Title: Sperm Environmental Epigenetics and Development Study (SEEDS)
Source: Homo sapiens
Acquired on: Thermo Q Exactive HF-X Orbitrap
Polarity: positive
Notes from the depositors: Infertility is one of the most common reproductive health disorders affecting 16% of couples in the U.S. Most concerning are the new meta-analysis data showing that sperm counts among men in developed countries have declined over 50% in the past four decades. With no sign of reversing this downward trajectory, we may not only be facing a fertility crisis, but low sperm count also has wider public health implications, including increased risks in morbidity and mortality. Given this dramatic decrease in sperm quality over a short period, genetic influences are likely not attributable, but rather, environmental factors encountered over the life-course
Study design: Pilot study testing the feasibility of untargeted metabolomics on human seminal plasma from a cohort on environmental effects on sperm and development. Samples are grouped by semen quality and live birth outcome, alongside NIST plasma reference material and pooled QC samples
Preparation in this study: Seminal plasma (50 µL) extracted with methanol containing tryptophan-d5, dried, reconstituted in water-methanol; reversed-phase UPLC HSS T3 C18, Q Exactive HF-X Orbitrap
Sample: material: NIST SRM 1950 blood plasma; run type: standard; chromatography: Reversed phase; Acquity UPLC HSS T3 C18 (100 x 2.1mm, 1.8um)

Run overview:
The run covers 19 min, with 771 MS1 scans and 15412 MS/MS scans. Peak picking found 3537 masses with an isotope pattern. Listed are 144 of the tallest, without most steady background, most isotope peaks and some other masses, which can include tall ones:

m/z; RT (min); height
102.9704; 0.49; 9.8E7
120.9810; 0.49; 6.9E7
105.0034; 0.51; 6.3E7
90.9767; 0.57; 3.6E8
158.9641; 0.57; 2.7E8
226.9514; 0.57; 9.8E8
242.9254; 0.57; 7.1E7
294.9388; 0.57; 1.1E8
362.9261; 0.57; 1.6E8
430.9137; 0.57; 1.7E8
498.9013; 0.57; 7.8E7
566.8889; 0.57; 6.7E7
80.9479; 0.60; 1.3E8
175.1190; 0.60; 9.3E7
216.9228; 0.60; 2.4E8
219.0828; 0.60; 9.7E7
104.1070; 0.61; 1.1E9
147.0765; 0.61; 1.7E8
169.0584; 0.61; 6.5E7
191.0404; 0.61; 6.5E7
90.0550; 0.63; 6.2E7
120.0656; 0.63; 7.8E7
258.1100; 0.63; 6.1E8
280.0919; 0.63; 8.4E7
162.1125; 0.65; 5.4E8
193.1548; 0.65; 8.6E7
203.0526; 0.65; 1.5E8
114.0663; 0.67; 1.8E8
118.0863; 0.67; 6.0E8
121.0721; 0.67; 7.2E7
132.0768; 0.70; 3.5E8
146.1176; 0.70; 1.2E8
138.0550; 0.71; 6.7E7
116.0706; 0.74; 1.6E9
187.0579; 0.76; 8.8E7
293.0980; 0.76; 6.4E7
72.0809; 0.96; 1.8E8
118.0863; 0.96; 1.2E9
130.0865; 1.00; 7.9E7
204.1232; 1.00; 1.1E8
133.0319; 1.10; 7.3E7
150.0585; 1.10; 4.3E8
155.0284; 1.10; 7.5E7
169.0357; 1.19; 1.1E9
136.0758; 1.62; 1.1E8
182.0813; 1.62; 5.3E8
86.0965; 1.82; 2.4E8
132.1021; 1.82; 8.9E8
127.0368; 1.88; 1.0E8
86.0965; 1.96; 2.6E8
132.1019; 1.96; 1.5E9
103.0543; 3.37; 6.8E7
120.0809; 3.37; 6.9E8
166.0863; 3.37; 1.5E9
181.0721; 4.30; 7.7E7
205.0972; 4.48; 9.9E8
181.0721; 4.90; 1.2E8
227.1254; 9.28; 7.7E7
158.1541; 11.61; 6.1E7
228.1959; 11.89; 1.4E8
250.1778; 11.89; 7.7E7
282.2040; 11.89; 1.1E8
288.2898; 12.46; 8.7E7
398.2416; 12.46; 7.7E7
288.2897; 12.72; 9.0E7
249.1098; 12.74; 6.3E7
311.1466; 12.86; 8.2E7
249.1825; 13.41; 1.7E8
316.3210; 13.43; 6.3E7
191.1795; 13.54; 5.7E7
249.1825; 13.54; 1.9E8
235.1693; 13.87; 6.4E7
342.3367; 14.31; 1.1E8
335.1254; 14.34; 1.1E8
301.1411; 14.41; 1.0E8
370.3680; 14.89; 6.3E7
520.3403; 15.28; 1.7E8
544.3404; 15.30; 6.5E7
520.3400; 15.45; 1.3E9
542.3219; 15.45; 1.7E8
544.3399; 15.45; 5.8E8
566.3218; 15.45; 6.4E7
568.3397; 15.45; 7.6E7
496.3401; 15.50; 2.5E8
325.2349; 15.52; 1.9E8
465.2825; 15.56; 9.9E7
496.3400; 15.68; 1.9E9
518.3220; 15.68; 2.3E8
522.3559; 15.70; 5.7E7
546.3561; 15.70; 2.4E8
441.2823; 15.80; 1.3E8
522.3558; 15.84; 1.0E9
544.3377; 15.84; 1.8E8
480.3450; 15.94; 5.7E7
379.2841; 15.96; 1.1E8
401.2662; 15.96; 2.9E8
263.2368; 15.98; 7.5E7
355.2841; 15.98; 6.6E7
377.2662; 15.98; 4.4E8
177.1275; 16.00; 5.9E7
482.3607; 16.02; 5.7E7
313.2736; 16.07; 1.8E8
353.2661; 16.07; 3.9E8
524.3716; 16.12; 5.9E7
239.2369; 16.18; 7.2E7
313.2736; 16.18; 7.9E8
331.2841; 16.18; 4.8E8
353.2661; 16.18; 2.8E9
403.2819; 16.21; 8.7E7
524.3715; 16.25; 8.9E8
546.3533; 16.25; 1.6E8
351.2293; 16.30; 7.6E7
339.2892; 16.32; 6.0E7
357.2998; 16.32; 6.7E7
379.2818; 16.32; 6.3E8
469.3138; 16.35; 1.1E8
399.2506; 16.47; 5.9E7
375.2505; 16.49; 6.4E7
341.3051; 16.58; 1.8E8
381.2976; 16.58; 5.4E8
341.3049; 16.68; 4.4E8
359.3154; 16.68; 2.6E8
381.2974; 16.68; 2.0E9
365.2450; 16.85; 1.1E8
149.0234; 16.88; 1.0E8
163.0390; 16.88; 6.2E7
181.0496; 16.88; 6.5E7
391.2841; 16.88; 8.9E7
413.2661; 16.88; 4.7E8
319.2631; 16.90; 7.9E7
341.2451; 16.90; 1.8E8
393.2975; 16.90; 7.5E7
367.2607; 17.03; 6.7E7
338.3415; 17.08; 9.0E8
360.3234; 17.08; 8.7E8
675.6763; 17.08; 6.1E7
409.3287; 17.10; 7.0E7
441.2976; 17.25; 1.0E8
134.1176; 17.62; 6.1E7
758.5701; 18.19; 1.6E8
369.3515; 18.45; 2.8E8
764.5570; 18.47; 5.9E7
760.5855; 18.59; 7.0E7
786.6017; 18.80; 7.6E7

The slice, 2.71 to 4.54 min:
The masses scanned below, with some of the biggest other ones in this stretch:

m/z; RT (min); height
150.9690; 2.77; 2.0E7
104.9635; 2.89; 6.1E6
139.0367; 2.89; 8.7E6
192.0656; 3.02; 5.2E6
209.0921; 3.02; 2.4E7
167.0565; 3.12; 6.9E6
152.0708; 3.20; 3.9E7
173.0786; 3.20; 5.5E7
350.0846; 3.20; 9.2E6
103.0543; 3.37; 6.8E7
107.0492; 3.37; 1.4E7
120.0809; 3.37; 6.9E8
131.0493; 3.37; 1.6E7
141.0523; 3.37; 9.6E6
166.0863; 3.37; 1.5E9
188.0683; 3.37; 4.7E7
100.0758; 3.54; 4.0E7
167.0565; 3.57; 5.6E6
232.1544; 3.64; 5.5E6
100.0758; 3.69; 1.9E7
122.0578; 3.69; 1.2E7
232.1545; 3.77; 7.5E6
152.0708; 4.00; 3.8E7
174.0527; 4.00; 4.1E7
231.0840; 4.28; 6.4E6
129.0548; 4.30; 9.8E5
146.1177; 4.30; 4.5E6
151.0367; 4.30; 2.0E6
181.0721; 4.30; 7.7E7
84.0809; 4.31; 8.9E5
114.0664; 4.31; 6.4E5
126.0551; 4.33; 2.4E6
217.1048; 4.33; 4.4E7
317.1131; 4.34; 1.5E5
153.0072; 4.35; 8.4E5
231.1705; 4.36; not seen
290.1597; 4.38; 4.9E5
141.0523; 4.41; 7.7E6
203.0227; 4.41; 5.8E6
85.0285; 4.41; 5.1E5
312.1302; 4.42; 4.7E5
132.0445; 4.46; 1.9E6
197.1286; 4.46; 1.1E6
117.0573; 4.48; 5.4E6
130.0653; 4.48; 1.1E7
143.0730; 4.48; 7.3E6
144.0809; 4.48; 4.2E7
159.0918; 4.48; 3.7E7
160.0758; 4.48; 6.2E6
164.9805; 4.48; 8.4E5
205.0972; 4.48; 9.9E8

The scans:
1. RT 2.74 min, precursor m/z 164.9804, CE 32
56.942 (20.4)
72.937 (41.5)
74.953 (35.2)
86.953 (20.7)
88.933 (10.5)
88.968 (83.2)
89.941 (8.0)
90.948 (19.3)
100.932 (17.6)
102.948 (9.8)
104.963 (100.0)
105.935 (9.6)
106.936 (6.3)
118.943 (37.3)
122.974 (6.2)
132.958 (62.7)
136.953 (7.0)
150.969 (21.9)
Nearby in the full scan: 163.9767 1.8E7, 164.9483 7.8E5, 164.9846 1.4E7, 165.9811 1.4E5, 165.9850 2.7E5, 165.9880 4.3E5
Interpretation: Likely inorganic or metal-containing ion. (p = 0.80) The spectrum may be mixed.

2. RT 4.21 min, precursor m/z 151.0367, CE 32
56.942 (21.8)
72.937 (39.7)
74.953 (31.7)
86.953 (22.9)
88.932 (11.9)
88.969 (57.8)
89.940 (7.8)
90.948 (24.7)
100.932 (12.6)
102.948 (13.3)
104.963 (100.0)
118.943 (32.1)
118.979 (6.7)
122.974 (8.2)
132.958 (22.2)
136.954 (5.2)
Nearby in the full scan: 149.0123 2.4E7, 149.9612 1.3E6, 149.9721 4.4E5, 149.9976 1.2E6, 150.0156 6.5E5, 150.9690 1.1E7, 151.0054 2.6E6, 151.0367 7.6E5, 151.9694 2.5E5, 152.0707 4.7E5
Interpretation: Likely inorganic or metal-containing ion. (p = 0.80) The spectrum may be mixed.

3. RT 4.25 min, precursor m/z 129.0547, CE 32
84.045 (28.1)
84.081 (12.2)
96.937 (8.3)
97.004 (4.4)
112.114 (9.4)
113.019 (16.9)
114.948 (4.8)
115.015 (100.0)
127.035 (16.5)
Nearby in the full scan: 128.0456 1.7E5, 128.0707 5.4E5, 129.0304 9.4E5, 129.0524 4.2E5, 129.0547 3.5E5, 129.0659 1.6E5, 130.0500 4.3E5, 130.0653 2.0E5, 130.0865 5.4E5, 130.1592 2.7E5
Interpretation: Fragments with one fitting formula: 84.045 C4H6NO+. The spectrum may be mixed.

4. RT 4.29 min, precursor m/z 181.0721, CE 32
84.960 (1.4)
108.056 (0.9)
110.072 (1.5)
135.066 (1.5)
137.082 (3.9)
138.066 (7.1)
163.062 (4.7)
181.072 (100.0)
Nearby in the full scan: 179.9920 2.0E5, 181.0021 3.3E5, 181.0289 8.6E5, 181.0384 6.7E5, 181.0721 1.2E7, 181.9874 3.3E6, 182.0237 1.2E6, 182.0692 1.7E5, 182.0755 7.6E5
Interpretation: Theobromine, C7H8N4O2, [M+H]+, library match (level 2). SMILES Cn1cnc2c1c(=O)[nH]c(=O)n2C.
Assigned peaks:
181.072 C7H9N4O2+ (precursor)
163.062 C7H7N4O+ (H2O lost)
138.066 C6H8N3O+ (HNCO lost)
137.082 C6H9N4+ (CO2 lost)
135.066 C6H7N4+ (CH2O2 lost)
110.072 C5H8N3+ (C2HNO2 lost)
108.056 C5H6N3+ (C2H3NO2 lost)

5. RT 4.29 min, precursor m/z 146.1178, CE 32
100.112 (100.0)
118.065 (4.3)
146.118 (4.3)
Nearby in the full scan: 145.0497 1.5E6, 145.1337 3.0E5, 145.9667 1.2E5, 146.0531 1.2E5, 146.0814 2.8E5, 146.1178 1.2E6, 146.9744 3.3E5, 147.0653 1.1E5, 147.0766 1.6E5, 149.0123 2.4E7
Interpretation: The ion is C7H16NO2+. (p = 1.00). Likely class: Carboxylic acids and derivatives.
Assigned peaks:
146.118 C7H16NO2+ (precursor)
100.112 C6H14N+ (CH2O2 lost)

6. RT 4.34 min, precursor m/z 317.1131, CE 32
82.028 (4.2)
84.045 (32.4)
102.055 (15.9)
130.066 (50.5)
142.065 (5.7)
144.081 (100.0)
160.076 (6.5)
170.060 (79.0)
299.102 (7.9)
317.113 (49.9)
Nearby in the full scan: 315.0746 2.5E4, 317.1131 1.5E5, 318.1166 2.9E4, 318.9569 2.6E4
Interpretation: The ion is C16H17N2O5+. (p = 0.99). Likely class: Carboxylic acids and derivatives.
Assigned peaks:
317.113 C16H17N2O5+ (precursor)
299.102 C16H15N2O4+ (H2O lost)
170.060 C11H8NO+
160.076 C10H10NO+
144.081 C10H10N+
142.065 C10H8N+
130.066 C9H8N+
102.055 C4H8NO2+
84.045 C4H6NO+
82.028 C4H4NO+

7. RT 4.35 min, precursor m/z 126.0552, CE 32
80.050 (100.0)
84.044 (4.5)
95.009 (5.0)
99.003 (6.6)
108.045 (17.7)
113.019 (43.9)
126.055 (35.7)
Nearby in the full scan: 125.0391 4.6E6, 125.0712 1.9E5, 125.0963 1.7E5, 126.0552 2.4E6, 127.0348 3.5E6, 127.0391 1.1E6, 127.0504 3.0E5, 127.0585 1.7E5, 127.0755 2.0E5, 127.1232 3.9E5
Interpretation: The ion is C6H8NO2+. (p = 1.00).
Assigned peaks:
126.055 C6H8NO2+ (precursor)
108.045 C6H6NO+ (H2O lost)
84.044 C4H6NO+ (C2H2O lost)
80.050 C5H6N+ (CH2O2 lost)

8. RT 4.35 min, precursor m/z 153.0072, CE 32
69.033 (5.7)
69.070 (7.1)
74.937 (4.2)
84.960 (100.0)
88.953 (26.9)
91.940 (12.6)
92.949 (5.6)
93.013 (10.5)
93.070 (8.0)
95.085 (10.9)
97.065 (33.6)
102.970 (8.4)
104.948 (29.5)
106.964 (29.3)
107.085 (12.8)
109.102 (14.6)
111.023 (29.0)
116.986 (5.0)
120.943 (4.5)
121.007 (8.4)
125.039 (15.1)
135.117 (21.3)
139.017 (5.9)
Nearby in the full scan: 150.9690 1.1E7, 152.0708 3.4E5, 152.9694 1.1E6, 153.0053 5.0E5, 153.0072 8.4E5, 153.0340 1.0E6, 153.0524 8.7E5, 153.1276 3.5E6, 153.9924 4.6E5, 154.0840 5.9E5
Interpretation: No confident match or formula. The spectrum may be mixed.

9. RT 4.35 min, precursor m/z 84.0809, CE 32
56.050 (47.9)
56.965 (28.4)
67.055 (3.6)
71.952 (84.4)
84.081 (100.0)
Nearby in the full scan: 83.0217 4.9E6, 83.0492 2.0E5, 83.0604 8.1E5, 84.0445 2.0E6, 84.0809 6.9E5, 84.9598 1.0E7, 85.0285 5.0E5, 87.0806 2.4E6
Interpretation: The ion is C5H10N+. The spectrum may be mixed.

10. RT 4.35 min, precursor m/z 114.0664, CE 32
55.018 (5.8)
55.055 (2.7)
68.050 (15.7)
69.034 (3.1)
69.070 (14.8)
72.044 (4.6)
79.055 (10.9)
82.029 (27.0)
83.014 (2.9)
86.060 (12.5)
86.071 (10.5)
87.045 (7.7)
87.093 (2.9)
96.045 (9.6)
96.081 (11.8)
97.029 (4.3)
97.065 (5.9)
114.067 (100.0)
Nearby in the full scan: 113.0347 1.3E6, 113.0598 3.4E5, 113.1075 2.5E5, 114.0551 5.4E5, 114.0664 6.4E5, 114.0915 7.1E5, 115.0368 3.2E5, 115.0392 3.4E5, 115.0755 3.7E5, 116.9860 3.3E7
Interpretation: The ion is C4H8N3O+. The spectrum may be mixed.

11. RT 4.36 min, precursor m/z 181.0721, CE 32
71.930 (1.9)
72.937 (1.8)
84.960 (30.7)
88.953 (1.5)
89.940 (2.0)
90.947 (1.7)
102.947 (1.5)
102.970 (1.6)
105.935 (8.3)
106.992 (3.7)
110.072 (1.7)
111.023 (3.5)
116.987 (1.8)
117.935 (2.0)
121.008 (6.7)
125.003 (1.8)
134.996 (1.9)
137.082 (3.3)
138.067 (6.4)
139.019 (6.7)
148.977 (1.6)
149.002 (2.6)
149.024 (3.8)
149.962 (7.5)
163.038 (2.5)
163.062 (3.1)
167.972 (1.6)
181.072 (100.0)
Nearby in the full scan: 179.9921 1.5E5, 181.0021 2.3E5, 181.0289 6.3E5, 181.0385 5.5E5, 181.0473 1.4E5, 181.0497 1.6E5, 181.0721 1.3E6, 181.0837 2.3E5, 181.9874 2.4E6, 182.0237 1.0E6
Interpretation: Ion formula probably C7H9N4O2+. This scan alone may not settle the call. The spectrum may be mixed.

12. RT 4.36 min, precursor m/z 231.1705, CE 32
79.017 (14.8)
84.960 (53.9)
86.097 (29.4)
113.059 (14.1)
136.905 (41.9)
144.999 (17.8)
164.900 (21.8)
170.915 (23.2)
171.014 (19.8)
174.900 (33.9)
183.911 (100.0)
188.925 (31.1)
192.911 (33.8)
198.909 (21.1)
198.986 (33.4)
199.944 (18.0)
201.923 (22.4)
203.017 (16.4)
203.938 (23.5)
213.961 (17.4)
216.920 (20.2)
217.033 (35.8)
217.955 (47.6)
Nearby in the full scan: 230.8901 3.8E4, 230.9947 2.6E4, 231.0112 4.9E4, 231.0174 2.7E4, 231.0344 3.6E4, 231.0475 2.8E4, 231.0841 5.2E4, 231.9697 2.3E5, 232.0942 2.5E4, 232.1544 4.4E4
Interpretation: Ion formula probably C11H23N2O3+. This scan alone may not settle the call. Some main peaks are unassigned, so the spectrum may be mixed.

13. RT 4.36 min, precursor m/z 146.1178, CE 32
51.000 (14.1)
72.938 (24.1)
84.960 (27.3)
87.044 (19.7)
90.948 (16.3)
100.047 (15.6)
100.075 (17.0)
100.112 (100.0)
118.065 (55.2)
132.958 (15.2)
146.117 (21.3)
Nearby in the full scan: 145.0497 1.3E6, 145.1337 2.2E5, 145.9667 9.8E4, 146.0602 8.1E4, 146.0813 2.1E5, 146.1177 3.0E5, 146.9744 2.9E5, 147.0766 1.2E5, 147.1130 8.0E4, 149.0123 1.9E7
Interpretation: The ion is C7H16NO2+. The spectrum may be mixed.

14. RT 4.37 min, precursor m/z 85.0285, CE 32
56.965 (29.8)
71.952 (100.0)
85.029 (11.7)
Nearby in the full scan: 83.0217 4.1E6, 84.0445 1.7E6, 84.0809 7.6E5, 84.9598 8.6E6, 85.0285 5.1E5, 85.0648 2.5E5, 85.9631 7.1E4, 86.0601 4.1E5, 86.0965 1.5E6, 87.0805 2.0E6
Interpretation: Ion formula probably C4H5O2+. This ion alone may not settle the call. The spectrum may be mixed.

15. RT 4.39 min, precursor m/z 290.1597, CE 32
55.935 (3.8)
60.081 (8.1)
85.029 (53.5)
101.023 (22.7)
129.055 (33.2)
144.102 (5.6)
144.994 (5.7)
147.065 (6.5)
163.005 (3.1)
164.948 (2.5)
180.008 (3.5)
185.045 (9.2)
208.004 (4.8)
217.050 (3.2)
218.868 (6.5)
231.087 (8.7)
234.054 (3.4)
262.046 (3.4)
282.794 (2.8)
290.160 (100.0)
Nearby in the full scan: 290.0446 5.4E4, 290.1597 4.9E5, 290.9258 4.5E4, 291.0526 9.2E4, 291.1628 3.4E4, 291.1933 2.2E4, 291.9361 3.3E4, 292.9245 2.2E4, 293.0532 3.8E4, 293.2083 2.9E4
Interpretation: Lipid: CAR 6:1;O2 (C13H23NO6, [M+H]+).
Assigned peaks:
290.160 C13H24NO6+ (precursor)
231.087 C10H15O6+ (C3H9N lost)
147.065 C6H11O4+
144.102 C7H14NO2+
129.055 C6H9O3+
101.023 C4H5O3+
85.029 C4H5O2+
60.081 C3H10N+

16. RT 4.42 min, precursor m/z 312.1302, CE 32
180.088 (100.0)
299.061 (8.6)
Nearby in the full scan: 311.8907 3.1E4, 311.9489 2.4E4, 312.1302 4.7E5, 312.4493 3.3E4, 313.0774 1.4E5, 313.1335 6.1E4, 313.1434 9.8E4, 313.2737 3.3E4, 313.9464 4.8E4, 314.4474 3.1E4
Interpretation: The ion is C12H18N5O5+. (p = 0.99).
Candidates for C12H17N5O5 [M+H]+, with the chance of each:
14% N2,N2-Dimethylguanosine, CN(C)c1nc2c(ncn2C2OC(CO)C(O)C2O)c(=O)[nH]1
86% not listed
Assigned peaks:
180.088 C7H10N5O+

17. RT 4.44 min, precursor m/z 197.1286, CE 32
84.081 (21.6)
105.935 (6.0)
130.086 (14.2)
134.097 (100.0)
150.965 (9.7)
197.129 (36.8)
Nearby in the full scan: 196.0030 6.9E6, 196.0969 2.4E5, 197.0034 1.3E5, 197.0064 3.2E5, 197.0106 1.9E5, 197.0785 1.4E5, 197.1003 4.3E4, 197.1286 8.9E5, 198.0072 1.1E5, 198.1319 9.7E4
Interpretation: Likely formula C10H16N2O2 ([M+H]+, ion C10H17N2O2+). (p = 0.99).
Candidates for C10H16N2O2 [M+H]+, with the chance of each:
50% alpha-Amino-1H-pyrrole-1-hexanoic acid, NC(CCCCn1cccc1)C(=O)O
3% 2-amino-6-(1H-pyrrol-2-yl)hexanoic acid, NC(CCCCc1ccc[nH]1)C(=O)O
47% not listed
Assigned peaks:
197.129 C10H17N2O2+ (precursor)
134.097 C9H12N+ (CH5NO2 lost)
130.086 C6H12NO2+ (C4H5N lost)
84.081 C5H10N+

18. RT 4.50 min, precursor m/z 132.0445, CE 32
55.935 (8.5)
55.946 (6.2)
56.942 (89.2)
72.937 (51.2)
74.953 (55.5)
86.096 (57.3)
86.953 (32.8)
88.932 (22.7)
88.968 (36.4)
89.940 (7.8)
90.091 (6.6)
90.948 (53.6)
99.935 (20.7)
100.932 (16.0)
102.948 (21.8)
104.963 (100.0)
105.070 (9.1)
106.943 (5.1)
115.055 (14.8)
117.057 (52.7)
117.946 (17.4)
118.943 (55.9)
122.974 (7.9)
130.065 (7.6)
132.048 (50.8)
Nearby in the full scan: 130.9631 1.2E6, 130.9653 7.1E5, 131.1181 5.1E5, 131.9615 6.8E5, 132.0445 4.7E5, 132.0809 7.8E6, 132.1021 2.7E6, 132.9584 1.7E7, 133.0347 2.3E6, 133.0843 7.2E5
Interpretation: Unassigned. The spectrum may be mixed.

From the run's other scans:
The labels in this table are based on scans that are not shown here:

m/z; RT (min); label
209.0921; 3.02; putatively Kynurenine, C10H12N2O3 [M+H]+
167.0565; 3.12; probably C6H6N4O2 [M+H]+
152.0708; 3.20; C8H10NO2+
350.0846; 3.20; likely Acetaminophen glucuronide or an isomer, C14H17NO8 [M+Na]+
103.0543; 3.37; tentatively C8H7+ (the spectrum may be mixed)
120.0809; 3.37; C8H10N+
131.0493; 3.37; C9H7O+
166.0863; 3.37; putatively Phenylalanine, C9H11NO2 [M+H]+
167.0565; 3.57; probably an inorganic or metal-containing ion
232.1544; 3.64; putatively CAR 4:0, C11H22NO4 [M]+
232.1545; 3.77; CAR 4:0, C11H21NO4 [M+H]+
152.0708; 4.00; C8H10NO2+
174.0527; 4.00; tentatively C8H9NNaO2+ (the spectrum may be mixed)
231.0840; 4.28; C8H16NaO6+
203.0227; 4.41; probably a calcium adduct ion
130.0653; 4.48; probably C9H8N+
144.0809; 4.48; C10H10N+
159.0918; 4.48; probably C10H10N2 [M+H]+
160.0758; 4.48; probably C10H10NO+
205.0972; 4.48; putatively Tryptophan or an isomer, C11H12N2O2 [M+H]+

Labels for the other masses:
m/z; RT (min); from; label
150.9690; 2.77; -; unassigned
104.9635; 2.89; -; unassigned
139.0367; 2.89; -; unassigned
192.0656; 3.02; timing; probably [M+H-NH3]+ of the molecule that gives 209.0921 (putatively Kynurenine)
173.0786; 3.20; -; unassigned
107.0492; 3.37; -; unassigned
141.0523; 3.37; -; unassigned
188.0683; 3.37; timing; probably [M+Na]+ of the molecule that gives 166.0863 (putatively Phenylalanine)
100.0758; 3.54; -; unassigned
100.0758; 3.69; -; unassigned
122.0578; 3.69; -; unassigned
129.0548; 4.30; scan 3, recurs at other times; unassigned (perhaps background, or a peak's tail)
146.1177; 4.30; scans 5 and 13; C7H16NO2+
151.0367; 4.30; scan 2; probably an inorganic or metal-containing ion
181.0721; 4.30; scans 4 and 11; putatively Theobromine, C7H8N4O2 [M+H]+
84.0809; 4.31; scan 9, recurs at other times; probably C5H10N+ (the spectrum may be mixed) (perhaps background, or a peak's tail)
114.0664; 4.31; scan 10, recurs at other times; probably C4H8N3O+ (the spectrum may be mixed) (perhaps background, or a peak's tail)
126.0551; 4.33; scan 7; C6H8NO2+
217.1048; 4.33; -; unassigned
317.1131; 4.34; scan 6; C16H17N2O5+
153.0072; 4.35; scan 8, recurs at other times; unassigned (perhaps background, or a peak's tail)
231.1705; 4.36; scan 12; tentatively C11H23N2O3+ (the spectrum may be mixed) (not in the survey scan, so doubtful)
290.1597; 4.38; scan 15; CAR 6:1;O2, C13H23NO6 [M+H]+
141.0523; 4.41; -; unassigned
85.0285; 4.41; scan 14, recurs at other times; tentatively C4H5O2+ (the spectrum may be mixed) (perhaps background, or a peak's tail)
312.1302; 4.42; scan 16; C12H18N5O5+
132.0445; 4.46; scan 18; unassigned
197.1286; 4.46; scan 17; probably C10H16N2O2 [M+H]+
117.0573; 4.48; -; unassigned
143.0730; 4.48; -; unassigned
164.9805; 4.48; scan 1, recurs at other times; probably an inorganic or metal-containing ion (perhaps background, or a peak's tail)

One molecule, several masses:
- At 3.02 min, 2 masses probably come from one molecule, putatively Kynurenine (C10H12N2O3): 209.0921 [M+H]+ and 192.0656 [M+H-NH3]+.
- At 3.37 min, 2 masses probably come from one molecule, putatively Phenylalanine (C9H11NO2): 166.0863 [M+H]+ and 188.0683 [M+Na]+.